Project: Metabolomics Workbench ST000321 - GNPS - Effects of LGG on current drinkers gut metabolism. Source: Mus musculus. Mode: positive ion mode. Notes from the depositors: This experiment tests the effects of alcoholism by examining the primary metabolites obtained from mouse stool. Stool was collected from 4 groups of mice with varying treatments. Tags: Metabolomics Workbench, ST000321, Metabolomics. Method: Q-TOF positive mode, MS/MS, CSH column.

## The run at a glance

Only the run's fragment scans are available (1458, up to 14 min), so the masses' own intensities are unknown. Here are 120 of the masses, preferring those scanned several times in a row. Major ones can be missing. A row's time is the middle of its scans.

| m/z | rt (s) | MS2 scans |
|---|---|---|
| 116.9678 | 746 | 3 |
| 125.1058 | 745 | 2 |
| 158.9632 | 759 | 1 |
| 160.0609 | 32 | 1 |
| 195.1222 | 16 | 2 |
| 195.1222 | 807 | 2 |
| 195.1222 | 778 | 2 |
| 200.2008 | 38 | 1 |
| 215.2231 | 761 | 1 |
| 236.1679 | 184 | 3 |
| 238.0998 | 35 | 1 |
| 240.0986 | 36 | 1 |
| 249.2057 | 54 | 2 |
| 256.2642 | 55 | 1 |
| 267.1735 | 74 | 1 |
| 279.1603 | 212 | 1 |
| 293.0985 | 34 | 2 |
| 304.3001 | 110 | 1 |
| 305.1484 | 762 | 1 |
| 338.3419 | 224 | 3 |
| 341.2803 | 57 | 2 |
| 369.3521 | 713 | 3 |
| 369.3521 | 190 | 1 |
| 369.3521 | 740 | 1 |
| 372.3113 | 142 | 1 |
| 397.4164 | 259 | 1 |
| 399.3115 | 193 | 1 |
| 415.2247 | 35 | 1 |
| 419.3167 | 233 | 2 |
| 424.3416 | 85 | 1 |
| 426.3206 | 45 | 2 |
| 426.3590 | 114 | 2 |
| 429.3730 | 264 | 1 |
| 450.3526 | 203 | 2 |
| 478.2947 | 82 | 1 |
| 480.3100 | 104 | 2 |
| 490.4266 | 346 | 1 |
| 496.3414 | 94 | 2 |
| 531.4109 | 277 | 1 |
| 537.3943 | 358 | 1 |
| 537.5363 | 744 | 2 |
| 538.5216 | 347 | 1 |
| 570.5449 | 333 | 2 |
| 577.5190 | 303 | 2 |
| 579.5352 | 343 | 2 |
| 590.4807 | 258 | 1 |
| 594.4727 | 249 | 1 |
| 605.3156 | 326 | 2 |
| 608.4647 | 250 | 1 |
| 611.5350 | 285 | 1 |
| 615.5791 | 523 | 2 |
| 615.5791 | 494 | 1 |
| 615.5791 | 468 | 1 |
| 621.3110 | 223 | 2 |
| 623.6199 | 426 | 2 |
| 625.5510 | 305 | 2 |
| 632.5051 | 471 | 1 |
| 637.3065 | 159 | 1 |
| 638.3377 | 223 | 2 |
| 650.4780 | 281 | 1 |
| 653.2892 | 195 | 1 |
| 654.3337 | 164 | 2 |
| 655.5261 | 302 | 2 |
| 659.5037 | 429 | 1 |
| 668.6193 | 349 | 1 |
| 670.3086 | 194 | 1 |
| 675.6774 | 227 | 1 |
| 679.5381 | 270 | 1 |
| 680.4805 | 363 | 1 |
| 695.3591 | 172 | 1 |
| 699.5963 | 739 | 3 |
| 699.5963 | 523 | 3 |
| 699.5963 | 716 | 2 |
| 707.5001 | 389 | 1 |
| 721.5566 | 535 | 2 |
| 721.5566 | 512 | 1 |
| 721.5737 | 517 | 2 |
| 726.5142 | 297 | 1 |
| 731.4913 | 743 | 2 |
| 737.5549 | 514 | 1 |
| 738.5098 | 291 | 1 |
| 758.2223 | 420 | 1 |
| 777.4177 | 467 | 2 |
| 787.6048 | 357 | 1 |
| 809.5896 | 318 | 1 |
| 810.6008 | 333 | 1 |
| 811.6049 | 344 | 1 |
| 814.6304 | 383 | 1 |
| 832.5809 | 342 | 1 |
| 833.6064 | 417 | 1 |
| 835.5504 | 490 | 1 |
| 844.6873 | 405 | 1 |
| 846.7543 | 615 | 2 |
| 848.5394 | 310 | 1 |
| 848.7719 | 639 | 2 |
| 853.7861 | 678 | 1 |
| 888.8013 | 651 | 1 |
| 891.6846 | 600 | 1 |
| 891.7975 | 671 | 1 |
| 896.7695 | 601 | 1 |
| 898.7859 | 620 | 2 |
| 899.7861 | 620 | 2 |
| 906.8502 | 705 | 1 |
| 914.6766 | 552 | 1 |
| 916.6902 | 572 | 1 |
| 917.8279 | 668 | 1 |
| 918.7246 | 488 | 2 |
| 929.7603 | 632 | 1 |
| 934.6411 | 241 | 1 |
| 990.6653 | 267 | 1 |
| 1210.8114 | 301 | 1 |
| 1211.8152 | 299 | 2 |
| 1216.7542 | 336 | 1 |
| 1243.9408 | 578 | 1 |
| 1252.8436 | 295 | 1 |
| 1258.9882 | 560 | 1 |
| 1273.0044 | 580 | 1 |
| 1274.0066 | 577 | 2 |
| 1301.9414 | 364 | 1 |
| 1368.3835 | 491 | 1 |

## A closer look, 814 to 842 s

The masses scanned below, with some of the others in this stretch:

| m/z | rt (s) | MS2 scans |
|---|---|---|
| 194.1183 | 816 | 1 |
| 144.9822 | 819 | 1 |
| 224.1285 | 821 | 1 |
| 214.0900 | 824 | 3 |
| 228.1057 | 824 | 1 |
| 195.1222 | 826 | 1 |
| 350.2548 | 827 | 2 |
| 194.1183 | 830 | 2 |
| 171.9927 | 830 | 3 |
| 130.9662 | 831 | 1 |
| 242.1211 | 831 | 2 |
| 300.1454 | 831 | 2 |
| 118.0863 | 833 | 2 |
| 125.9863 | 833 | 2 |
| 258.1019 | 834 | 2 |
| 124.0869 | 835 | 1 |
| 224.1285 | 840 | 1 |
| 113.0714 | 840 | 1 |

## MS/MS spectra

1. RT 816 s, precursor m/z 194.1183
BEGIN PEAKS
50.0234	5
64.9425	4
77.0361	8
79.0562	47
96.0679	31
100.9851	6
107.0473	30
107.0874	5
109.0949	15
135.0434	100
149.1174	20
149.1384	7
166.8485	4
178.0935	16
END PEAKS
The ion is C11H16NO2+. Some main peaks are unassigned, so the spectrum may be mixed.

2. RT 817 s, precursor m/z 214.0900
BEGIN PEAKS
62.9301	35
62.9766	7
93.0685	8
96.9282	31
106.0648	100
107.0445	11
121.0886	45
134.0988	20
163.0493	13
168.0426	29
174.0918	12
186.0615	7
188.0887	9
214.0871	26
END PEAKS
Best ion formula, uncertain: C10H16NO2S+.

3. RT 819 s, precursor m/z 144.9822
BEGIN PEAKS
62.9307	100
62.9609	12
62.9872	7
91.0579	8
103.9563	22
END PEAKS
Likely inorganic or metal-containing ion. This scan alone may not settle the call. (p = 0.78)

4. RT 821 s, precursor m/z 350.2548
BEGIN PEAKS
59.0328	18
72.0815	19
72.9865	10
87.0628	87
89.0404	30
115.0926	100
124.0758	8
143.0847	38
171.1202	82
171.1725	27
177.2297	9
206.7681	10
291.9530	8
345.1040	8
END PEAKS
Fragments with one fitting formula: 143.0847 C11H11+, 124.0758 C7H10NO+.

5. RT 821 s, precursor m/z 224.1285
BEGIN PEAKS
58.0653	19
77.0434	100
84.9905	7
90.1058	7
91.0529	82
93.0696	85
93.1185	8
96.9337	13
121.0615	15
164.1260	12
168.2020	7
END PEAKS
The ion is C12H18NO3+.

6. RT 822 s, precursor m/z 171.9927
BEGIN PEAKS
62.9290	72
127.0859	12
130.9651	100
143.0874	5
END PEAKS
Likely inorganic or metal-containing ion. (p = 0.65)

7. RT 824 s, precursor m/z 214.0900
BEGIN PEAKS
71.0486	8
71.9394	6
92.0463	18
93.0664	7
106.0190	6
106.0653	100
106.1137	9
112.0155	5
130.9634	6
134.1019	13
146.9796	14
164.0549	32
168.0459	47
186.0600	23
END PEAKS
Ion C10H16NO2S+, likely [M+H]+ of C10H15NO2S; structure open.

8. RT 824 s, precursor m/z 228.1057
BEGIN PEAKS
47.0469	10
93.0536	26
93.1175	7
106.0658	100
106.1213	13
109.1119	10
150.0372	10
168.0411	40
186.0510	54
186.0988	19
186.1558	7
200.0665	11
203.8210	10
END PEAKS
The ion is C11H18NO2S+. This scan alone may not settle the call. Some main peaks are unassigned, so the spectrum may be mixed.

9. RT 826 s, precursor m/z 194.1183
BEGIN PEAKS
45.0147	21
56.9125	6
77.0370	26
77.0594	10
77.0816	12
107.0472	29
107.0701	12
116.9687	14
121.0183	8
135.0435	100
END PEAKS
The ion is C11H16NO2+. This scan alone may not settle the call. Some main peaks are unassigned, so the spectrum may be mixed.

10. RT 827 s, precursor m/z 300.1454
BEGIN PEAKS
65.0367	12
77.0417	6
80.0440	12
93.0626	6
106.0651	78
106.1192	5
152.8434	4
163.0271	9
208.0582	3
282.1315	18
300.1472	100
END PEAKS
Fragments with one fitting formula: 106.0651 C7H8N+. Candidate ion formulas, none certain: C14H22NO6+, score 0.20.

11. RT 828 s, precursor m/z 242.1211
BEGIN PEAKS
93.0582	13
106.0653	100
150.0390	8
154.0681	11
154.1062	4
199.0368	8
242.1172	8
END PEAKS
Fragments with one fitting formula: 106.0653 C7H8N+. Candidate ion formulas, none certain: C12H20NO2S+, score 0.48.

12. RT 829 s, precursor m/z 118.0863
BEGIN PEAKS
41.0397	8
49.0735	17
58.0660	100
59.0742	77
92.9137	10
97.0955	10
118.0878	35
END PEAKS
The ion is C5H12NO2+. (p = 1.00). Class: Carboxylic acids and derivatives.
Assigned peaks:
  m/z 58.0660 C3H8N+ loss of C2H4O2

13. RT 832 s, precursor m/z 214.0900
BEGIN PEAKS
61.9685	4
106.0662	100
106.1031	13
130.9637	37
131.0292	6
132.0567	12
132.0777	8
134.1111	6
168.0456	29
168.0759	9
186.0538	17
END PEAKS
The ion is C10H16NO2S+. This scan alone may not settle the call.

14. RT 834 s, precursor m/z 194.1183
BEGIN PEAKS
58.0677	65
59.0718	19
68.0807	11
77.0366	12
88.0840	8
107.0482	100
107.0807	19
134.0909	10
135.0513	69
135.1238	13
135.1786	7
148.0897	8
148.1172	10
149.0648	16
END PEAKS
Best ion formula, uncertain: C11H16NO2+. Some main peaks are unassigned, so the spectrum may be mixed.

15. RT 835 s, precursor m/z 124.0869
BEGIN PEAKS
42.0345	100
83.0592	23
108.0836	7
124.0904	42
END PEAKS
Ion C6H10N3+, likely [M+H]+ of C6H9N3; structure open. (p = 0.92).
Assigned peaks:
  m/z 42.0345 C2H4N+ loss of C4H6N2
Structure candidates for C6H9N3 [M+H]+, most likely first:
  3,3'-Iminobispropanenitrile, N#CCCNCCC#N 47%
  2,5-dimethylpyrimidin-4-amine, Cc1ncc(C)c(N)n1 33%
  not listed 20%

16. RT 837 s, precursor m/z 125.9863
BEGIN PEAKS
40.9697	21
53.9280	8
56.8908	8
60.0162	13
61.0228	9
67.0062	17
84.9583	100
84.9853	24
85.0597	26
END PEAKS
Likely inorganic or metal-containing ion. (p = 0.65)

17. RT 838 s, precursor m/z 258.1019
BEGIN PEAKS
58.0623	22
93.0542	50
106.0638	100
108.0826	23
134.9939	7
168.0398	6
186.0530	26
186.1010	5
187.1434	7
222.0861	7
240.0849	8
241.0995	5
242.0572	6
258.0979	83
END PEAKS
Fragments with one fitting formula: 93.0542 C3H9O3+.

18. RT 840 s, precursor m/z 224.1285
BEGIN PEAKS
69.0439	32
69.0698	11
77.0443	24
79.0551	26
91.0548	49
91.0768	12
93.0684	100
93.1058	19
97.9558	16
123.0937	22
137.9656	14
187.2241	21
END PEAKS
Best ion formula, uncertain: C12H18NO3+.

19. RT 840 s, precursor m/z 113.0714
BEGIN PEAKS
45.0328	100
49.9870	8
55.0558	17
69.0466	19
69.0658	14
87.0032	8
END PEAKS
Tentatively OCCn1ccnc1 (C5H8N2O, [M+H]+). This scan alone may not settle the call. (p = 0.65).
Assigned peaks:
  m/z 45.0328 C2H5O+ loss of C3H4N2
Structure candidates for C5H8N2O [M+H]+, most likely first:
  OCCn1ccnc1 65%
  not listed 35%

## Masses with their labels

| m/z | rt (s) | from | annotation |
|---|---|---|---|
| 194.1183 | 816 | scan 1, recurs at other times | probably C11H16NO2+ (the spectrum may be mixed) (perhaps background, or a peak's tail) |
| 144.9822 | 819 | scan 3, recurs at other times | probably an inorganic or metal-containing ion (perhaps background, or a peak's tail) |
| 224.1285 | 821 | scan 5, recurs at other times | probably C12H18NO3+ (perhaps background, or a peak's tail) |
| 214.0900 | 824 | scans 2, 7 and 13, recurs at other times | probably C10H15NO2S [M+H]+ (perhaps background, or a peak's tail) |
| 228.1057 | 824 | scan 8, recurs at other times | probably C11H18NO2S+ (the spectrum may be mixed) (perhaps background, or a peak's tail) |
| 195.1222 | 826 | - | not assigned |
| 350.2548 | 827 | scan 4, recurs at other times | not assigned (perhaps background, or a peak's tail) |
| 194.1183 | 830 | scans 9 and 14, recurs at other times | probably C11H16NO2+ (the spectrum may be mixed) (perhaps background, or a peak's tail) |
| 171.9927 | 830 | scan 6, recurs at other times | probably an inorganic or metal-containing ion (perhaps background, or a peak's tail) |
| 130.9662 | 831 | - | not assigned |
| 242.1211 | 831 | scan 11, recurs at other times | not assigned (perhaps background, or a peak's tail) |
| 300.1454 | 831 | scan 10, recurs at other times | not assigned (perhaps background, or a peak's tail) |
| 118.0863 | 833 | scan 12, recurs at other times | C5H12NO2+ (perhaps background, or a peak's tail) |
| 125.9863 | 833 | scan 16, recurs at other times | probably an inorganic or metal-containing ion (perhaps background, or a peak's tail) |
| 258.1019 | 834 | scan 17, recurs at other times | not assigned (perhaps background, or a peak's tail) |
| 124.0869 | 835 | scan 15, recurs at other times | probably C6H9N3 [M+H]+ (perhaps background, or a peak's tail) |
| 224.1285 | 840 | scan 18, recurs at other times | tentatively C12H18NO3+ (perhaps background, or a peak's tail) |
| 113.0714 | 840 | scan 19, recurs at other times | tentatively OCCn1ccnc1, C5H8N2O [M+H]+ (perhaps background, or a peak's tail) |